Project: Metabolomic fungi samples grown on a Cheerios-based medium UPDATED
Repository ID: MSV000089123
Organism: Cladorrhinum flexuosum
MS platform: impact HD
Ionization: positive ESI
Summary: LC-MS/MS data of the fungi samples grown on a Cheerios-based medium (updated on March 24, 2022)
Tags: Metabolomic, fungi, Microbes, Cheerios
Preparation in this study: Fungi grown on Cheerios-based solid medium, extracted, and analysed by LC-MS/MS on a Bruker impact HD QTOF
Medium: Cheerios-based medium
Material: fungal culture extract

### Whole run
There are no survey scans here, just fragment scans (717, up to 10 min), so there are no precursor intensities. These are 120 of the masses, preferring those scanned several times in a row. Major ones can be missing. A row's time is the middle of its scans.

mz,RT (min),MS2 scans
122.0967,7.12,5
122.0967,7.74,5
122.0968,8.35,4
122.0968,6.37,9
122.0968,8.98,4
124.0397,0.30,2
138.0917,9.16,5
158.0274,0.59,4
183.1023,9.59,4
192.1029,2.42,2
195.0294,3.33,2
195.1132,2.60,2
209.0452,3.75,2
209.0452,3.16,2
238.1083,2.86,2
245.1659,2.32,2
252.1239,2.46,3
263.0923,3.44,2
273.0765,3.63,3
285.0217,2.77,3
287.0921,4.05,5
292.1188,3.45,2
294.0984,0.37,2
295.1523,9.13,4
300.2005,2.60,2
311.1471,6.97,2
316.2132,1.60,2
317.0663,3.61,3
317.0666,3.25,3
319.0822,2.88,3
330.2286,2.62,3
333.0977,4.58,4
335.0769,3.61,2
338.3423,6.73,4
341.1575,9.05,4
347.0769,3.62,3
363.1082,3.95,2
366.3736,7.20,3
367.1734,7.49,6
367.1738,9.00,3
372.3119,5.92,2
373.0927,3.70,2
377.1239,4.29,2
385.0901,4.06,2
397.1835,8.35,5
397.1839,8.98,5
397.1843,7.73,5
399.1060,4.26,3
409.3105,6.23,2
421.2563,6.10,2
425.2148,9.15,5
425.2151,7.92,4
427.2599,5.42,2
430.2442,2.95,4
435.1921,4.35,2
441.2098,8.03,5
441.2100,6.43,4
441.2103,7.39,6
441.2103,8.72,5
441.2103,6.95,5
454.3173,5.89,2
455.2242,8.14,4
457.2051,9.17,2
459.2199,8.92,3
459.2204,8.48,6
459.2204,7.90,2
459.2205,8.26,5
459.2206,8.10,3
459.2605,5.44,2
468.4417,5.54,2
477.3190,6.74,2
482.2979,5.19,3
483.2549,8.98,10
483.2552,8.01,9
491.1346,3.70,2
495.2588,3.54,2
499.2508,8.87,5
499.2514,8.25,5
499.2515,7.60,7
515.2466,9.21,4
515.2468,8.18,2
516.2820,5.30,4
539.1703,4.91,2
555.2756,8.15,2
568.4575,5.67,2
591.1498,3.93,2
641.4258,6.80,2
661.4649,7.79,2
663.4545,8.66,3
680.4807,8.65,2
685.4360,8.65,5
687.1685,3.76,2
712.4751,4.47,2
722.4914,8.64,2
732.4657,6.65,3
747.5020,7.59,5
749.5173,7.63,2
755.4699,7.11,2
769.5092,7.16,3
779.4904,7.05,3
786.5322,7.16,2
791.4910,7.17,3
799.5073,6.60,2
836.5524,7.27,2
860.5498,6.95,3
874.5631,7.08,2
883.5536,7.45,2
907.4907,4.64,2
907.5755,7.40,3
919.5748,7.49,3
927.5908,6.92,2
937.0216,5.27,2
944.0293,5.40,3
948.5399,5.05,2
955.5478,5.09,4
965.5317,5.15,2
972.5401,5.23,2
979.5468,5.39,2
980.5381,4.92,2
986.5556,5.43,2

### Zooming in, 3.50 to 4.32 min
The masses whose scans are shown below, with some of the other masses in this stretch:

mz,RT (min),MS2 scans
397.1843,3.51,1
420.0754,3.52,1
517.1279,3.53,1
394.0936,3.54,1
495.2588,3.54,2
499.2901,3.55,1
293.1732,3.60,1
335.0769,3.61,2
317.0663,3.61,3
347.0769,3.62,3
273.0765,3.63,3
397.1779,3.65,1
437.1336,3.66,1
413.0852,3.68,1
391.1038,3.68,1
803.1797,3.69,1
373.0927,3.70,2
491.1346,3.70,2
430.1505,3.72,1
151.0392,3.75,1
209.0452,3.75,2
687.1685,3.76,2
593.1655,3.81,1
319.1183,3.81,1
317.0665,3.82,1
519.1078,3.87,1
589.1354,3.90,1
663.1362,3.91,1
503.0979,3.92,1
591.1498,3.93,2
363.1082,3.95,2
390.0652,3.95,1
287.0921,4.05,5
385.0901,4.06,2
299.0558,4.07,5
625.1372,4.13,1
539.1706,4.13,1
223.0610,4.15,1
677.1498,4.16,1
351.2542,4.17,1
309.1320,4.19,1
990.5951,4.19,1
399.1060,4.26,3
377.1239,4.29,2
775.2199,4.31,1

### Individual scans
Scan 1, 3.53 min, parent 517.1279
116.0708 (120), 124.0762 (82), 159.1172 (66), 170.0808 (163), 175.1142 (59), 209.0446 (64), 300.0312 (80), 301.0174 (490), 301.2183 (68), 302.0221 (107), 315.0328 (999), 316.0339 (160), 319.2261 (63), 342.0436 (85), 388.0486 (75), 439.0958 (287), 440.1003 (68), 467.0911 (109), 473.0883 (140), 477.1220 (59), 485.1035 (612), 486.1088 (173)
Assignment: Mass differences fit CH4O to 485.1035. Small ions: 159.1172 C12H15+, 124.0762 C7H10NO+, 116.0708 C5H10NO2+. Formula candidates: C15H25N4O16+, score 0.12.

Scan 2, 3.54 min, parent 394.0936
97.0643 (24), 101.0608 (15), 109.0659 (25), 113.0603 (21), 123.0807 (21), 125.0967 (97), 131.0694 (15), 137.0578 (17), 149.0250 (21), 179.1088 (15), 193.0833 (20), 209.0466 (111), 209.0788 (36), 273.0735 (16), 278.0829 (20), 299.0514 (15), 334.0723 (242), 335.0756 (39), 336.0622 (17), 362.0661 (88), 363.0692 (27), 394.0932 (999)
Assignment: Mass differences fit C2H4O2 to 334.0723. Small ions: 125.0967 C8H13O+, 113.0603 C6H9O2+, 109.0659 C7H9O+.

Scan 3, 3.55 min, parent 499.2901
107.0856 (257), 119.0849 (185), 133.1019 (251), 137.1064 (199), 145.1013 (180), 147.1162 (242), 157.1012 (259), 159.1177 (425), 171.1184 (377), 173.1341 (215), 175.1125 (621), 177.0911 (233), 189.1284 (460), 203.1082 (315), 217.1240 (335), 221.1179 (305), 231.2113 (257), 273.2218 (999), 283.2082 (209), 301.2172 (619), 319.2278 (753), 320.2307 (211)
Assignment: Mass differences fit C6H12O6 to 319.2278. Small ions: 159.1177 C12H15+, 157.1012 C12H13+, 145.1013 C11H13+, 133.1019 C10H13+, 107.0856 C8H11+.

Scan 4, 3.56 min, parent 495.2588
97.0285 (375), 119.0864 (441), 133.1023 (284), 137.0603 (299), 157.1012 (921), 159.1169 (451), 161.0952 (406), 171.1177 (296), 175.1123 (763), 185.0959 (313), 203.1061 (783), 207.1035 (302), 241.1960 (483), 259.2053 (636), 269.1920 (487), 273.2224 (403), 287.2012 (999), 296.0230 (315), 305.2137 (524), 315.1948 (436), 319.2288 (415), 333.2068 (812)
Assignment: Mass differences fit C6H10O5 to 333.2068, C6H12O6 to 315.1948. Small ions: 171.1177 C13H15+, 159.1169 C12H15+, 157.1012 C12H13+, 133.1023 C10H13+, 119.0864 C9H11+, 97.0285 C5H5O2+.

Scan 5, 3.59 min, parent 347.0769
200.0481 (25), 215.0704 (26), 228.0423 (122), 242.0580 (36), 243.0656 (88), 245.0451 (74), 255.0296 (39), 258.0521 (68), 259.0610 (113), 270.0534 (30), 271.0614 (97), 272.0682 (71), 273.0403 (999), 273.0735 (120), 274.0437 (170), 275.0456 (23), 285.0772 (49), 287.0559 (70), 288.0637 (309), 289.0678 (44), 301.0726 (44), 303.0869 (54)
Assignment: Likely formula C17H14O8 ([M+H]+, ion C17H15O8+).
Peak formulas, by exact mass:
- 303.0869 C16H15O6+ loss of CO2
- 301.0726 C16H13O6+ loss of CH2O2
- 288.0637 C15H12O6+•
- 287.0559 C15H11O6+ loss of C2H4O2
- 285.0772 C16H13O5+ loss of CH2O3
- 273.0403 C14H9O6+ loss of C3H6O2
- 271.0614 C15H11O5+ loss of C2H4O3
- 259.0610 C14H11O5+ loss of C3H4O3
- 245.0451 C13H9O5+
- 243.0656 C14H11O4+
- 228.0423 C13H8O4+•
Possible structures for C17H14O8 [M+H]+ (probability):
- COC(=O)C1=CC(=O)C=C(OC)C12OC(=O)c1c(O)cc(C)cc1O2: 14%
- not listed: 86%

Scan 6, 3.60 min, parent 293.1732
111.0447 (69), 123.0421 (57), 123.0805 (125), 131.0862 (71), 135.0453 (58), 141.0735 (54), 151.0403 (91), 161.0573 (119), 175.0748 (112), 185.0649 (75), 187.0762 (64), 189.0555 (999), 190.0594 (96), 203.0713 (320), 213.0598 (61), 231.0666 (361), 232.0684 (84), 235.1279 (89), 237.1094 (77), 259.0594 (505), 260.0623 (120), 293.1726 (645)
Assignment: Small ions: 111.0447 C6H7O2+.

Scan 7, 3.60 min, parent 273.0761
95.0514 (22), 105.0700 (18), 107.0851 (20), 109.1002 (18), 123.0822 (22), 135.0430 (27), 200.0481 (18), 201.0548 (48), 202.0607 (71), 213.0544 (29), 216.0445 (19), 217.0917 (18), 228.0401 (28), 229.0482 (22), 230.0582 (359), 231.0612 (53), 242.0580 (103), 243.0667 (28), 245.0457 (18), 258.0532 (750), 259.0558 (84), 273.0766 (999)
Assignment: Ion formula C15H13O5+; adduct and structure open. Likely class: Benzopyrans. Possibly formed in the source.
Peak formulas, by exact mass:
- 273.0766 precursor
- 258.0532 C14H10O5+•
- 242.0580 C14H10O4+•
- 230.0582 C13H10O4+•
- 201.0548 C12H9O3+ loss of C3H4O2

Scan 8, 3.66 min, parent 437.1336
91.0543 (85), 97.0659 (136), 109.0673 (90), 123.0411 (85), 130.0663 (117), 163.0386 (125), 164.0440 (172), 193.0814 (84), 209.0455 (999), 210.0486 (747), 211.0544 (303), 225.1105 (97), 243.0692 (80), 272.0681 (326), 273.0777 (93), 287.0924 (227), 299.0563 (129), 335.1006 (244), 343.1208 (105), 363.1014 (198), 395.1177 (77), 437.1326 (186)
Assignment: Small ions: 130.0663 C9H8N+, 91.0543 C7H7+.

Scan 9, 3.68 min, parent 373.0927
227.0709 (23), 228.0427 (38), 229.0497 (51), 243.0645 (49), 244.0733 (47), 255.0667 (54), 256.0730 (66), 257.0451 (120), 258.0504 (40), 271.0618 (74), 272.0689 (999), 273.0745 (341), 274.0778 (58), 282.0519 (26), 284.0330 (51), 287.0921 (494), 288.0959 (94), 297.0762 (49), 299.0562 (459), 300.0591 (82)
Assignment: Likely formula C19H16O8 ([M+H]+, ion C19H17O8+).
Peak formulas, by exact mass:
- 299.0562 C16H11O6+ loss of C3H6O2
- 297.0762 C17H13O5+ loss of C2H4O3
- 287.0921 C16H15O5+ loss of C3H2O3
- 272.0689 C15H12O5+•
- 271.0618 C15H11O5+
- 257.0451 C14H9O5+
- 255.0667 C15H11O4+
- 229.0497 C13H9O4+
Possible structures for C19H18O9 [M+H-H2O]+ (probability):
- COC(=O)c1cc(O)cc(OC)c1Oc1cc(C)cc(OC(C)=O)c1C(=O)O: 18%
- not listed: 82%

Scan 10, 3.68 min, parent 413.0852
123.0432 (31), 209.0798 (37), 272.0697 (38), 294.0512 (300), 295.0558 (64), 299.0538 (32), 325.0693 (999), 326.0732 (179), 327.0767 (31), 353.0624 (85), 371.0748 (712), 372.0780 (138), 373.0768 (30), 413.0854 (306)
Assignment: Likely formula C19H18O9 ([M+Na]+, ion C19H18NaO9+).
Peak formulas, by exact mass:
- 413.0854 precursor
- 371.0748 C17H16NaO8+ loss of C2H2O
- 325.0693 C16H14NaO6+ loss of C3H4O3
- 294.0512 C15H11NaO5+•
Possible structures for C19H18O9 [M+Na]+ (probability):
- COC(=O)c1cc(O)cc(OC)c1Oc1cc(C)cc(OC(C)=O)c1C(=O)O: 11%
- COC(=O)c1cc(OC)cc(O)c1Oc1cc(C)cc(OC(C)=O)c1C(=O)O (in silico): 4%
- not listed: 85%

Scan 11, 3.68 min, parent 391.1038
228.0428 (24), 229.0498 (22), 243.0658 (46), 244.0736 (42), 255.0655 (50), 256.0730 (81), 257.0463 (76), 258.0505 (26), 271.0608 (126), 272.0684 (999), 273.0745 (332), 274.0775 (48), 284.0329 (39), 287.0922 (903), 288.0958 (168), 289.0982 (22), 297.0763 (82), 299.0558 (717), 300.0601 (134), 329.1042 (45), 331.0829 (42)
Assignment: Comes out with scan 10, and together they fit one molecule, C19H18O9, as [M+Na]+ there and [M+H]+ here. [M+H]+ of C19H18O9; best candidate, uncertain: COC(=O)c1cc(O)cc(OC)c1Oc1cc(C)cc(OC(C)=O)c1C(=O)O.
Peak formulas, by exact mass:
- 331.0829 C17H15O7+ loss of C2H4O2
- 329.1042 C18H17O6+ loss of CH2O3
- 299.0558 C16H11O6+ loss of C3H8O3
- 297.0763 C17H13O5+ loss of C2H6O4
- 287.0922 C16H15O5+
- 272.0684 C15H12O5+•
- 271.0608 C15H11O5+
- 257.0463 C14H9O5+
- 255.0655 C15H11O4+
- 243.0658 C14H11O4+
Possible structures for C19H18O9 [M+H]+ (probability):
- COC(=O)c1cc(O)cc(OC)c1Oc1cc(C)cc(OC(C)=O)c1C(=O)O: 62%
- COC(=O)c1cc(OC(C)=O)cc(OC)c1Oc1cc(C)cc(O)c1C(=O)O (in silico): 4%
- not listed: 34%

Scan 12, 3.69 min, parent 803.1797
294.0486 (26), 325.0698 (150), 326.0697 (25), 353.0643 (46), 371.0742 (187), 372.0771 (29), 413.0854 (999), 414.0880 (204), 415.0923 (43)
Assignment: Appears at about the same time as scan 11, and the two masses fit one molecule, C19H18O9, as [M+H]+ there and [2M+Na]+ here. [2M+Na]+ of C19H18O9; best candidate, uncertain: COC(=O)c1cc(O)cc(OC)c1Oc1cc(C)cc(OC(C)=O)c1C(=O)O. This ion alone may not settle the call.
Peak formulas, by exact mass:
- 413.0854 C19H18NaO9+
- 371.0742 C17H16NaO8+
- 353.0643 C17H14NaO7+
- 325.0698 C16H14NaO6+

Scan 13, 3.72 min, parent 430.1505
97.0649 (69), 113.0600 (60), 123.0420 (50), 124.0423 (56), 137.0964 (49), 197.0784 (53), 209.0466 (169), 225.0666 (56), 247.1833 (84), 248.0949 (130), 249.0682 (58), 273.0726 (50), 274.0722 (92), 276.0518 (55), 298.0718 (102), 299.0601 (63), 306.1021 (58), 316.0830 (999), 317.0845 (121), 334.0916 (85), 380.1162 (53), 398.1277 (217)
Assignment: Reads as metal adduct ion.

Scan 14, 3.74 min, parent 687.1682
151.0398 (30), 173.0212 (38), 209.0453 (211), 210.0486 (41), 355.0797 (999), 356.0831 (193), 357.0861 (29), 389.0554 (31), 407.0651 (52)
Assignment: Ion formula C34H32NaO14+; adduct and structure open. Likely class: Benzene and substituted derivatives.
Peak formulas, by exact mass:
- 355.0797 C17H16NaO7+
- 209.0453 C10H9O5+

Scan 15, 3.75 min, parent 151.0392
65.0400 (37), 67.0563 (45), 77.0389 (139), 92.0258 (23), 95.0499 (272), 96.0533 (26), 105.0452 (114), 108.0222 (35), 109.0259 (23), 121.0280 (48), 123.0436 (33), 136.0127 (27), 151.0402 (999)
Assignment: Ion formula C8H7O3+; adduct and structure open. Possibly formed in the source.
Peak formulas, by exact mass:
- 151.0402 precursor
- 121.0280 C7H5O2+ loss of CH2O
- 95.0499 C6H7O+ loss of C2O2
- 77.0389 C6H5+ loss of C2H2O3

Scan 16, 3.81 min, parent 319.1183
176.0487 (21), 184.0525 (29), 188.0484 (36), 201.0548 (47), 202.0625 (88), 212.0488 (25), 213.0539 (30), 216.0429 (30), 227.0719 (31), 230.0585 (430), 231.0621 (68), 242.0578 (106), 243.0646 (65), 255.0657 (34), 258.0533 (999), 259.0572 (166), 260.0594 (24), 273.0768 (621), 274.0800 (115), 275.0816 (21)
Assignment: Likely formula C17H18O6 ([M+H]+, ion C17H19O6+).
Peak formulas, by exact mass:
- 273.0768 C15H13O5+ loss of C2H6O
- 258.0533 C14H10O5+•
- 242.0578 C14H10O4+•
- 230.0585 C13H10O4+•
- 201.0548 C12H9O3+

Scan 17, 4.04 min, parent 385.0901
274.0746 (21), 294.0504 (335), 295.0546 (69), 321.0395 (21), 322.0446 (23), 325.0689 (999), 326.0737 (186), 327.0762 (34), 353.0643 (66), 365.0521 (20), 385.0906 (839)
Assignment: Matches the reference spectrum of methyl asterrate. Formula C18H18O8, ion [M+Na]+, structure COC(=O)c1cc(O)cc(OC)c1Oc1cc(C)cc(O)c1C(=O)OC.
Peak formulas, by exact mass:
- 385.0906 precursor
- 353.0643 C17H14NaO7+ loss of CH4O
- 325.0689 C16H14NaO6+ loss of C2H4O2
- 294.0504 C15H11NaO5+•

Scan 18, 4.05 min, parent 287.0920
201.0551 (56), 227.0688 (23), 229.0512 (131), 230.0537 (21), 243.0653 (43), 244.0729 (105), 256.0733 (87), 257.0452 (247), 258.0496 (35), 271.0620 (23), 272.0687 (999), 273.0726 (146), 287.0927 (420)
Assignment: Ion formula C16H15O5+; adduct and structure open.
Peak formulas, by exact mass:
- 287.0927 precursor
- 272.0687 C15H12O5+•
- 257.0452 C14H9O5+ loss of C2H6
- 244.0729 C14H12O4+•
- 243.0653 C14H11O4+ loss of C2H4O
- 229.0512 C13H9O4+ loss of C3H6O
- 201.0551 C12H9O3+ loss of C4H6O2

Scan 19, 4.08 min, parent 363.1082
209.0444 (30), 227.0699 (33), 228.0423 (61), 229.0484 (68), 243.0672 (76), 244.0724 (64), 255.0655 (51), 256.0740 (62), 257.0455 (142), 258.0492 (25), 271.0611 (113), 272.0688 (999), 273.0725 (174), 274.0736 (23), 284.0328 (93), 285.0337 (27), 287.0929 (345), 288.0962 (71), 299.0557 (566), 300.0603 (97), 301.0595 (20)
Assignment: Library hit: methyl asterrate; C18H18O8; [M+H]+; c1(O)cc(C)cc(Oc2c(OC)cc(O)cc2C(=O)OC)c1C(=O)OC.
Peak formulas, by exact mass:
- 299.0557 C16H11O6+
- 287.0929 C16H15O5+ loss of C2H4O3
- 272.0688 C15H12O5+•
- 271.0611 C15H11O5+ loss of C3H8O3
- 257.0455 C14H9O5+
- 255.0655 C15H11O4+

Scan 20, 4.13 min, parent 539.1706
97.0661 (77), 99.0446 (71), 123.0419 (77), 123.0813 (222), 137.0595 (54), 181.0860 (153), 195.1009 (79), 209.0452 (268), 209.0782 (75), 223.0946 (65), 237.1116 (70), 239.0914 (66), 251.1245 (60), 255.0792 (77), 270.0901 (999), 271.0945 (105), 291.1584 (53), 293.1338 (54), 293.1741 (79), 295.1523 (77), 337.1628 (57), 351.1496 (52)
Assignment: The ion at 270.0901 would be the monomer if this is a proton-bound dimer. Small ions: 99.0446 C5H7O2+.

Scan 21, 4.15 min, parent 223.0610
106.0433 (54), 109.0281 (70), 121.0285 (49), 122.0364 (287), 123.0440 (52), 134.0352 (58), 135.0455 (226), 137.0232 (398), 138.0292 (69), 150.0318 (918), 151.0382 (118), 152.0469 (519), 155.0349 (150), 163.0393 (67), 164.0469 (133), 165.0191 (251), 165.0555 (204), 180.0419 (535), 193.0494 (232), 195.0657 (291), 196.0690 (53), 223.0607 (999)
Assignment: Ion formula C11H11O5+; adduct and structure open. Likely class: Benzene and substituted derivatives.
Peak formulas, by exact mass:
- 223.0607 precursor
- 195.0657 C10H11O4+ loss of CO
- 193.0494 C10H9O4+ loss of CH2O
- 180.0419 C9H8O4+•
- 165.0555 C9H9O3+ loss of C2H2O2
- 165.0191 C8H5O4+ loss of C3H6O
- 164.0469 C9H8O3+•
- 163.0393 C9H7O3+ loss of C2H4O2
- 155.0349 C7H7O4+ loss of C4H4O
- 152.0469 C8H8O3+•
- 150.0318 C8H6O3+•
- 137.0232 C7H5O3+ loss of C4H6O2
- 135.0455 C8H7O2+ loss of C3H4O3
- 122.0364 C7H6O2+•
- 121.0285 C7H5O2+
- 109.0281 C6H5O2+

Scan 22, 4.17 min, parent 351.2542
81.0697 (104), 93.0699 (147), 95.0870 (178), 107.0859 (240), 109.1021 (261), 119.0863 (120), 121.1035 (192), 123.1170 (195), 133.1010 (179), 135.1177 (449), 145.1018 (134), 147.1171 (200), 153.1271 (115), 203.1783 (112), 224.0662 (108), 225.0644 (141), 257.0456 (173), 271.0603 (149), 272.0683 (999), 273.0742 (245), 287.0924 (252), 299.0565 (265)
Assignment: Ion formula C21H35O4+; adduct and structure open. Some main peaks are unassigned, so the spectrum may be mixed.

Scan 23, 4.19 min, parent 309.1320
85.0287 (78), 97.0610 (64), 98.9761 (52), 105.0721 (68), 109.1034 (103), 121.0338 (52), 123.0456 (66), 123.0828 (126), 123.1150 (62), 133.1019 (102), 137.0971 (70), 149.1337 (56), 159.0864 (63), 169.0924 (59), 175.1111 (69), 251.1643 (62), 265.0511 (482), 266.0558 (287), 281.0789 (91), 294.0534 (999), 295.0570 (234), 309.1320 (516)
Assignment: Best ion formula, uncertain: C14H22NaO6+. The call may need more than this one scan. Some main peaks are unassigned, so the spectrum may be mixed.

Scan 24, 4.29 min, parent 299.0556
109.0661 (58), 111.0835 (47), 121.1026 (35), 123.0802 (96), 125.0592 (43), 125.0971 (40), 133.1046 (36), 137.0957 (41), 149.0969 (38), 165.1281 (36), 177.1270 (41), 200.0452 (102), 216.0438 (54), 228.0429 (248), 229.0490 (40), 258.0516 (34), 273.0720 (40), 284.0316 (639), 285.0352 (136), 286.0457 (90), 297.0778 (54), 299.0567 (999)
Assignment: Ion formula C16H11O6+; adduct and structure open.
Peak formulas, by exact mass:
- 299.0567 precursor
- 284.0316 C15H8O6+•
- 228.0429 C13H8O4+•
Possible structures for C16H10O6 [M+H]+ (probability):
- 3'-Methoxycoumestrol, COc1cc2c(cc1O)oc1c3ccc(O)cc3oc(=O)c21: 21%
- Isotrifoliol, COc1cc(O)cc2oc(=O)c3c4ccc(O)cc4oc3c12: 4%
- 3,8-dihydroxy-9-methoxy-[1]benzofuro[3,2-c]chromen-6-one, COc1cc2oc3c4ccc(O)cc4oc(=O)c3c2cc1O: 4%
- not listed: 71%

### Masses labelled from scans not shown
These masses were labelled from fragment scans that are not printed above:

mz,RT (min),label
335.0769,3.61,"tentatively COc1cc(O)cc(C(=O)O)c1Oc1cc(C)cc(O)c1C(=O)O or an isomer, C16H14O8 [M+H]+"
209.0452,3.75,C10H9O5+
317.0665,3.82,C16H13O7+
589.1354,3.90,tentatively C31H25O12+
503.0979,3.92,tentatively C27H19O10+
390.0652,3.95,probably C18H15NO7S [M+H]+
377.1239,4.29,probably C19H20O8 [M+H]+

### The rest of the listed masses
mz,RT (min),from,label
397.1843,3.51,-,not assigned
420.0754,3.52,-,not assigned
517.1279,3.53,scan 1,not assigned
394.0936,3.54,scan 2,not assigned
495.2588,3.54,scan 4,not assigned
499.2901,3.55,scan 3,not assigned
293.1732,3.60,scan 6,not assigned
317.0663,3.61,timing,probably [M+H-H2O]+ of the molecule that gives 335.0769 (tentatively COc1cc(O)cc(C(=O)O)c1Oc1cc(C)cc(O)c1C(=O)O or an isomer)
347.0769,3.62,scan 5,probably C17H14O8 [M+H]+
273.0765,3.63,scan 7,C15H13O5+
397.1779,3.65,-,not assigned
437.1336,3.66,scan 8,not assigned
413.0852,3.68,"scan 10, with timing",probably [M+Na]+ of the molecule that gives 391.1038 (C19H18O9)
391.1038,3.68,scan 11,"tentatively COC(=O)c1cc(O)cc(OC)c1Oc1cc(C)cc(OC(C)=O)c1C(=O)O, C19H18O9 [M+H]+"
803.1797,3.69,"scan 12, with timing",probably [2M+Na]+ of the molecule that gives 391.1038 (C19H18O9)
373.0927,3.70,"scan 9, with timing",probably [M+H-H2O]+ of the molecule that gives 391.1038 (C19H18O9)
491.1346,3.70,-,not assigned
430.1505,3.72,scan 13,probably a metal adduct ion
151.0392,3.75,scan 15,C8H7O3+
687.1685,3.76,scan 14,C34H32NaO14+
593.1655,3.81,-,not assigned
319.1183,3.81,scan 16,probably C17H18O6 [M+H]+
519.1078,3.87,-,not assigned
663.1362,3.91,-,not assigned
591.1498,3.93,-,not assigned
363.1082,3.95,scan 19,"putatively methyl asterrate, C18H18O8 [M+H]+"
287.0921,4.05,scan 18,C16H15O5+
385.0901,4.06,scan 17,"putatively methyl asterrate, C18H18O8 [M+Na]+"
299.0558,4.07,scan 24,C16H11O6+
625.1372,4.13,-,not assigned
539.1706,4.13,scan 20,not assigned
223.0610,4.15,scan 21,C11H11O5+
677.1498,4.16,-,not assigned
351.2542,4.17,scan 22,probably C21H35O4+ (the spectrum may be mixed)
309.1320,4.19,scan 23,tentatively C14H22NaO6+ (the spectrum may be mixed)
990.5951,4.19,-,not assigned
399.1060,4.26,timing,probably [M+Na]+ of the molecule that gives 377.1239 (C19H20O8)
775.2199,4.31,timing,probably [2M+Na]+ of the molecule that gives 377.1239 (C19H20O8)

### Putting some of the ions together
- At 3.61 min, 2 masses probably come from one molecule, tentatively COc1cc(O)cc(C(=O)O)c1Oc1cc(C)cc(O)c1C(=O)O or an isomer (C16H14O8): 335.0769 [M+H]+ and 317.0663 [M+H-H2O]+.
- At 3.68 min, 4 masses probably come from one molecule, tentatively COC(=O)c1cc(O)cc(OC)c1Oc1cc(C)cc(OC(C)=O)c1C(=O)O (C19H18O9): 391.1038 [M+H]+, 413.0852 [M+Na]+, 373.0927 [M+H-H2O]+ and 803.1797 [2M+Na]+.
- At 4.29 min, 3 masses probably come from one molecule, C19H20O8: 377.1239 [M+H]+, 399.1060 [M+Na]+ and 775.2199 [2M+Na]+.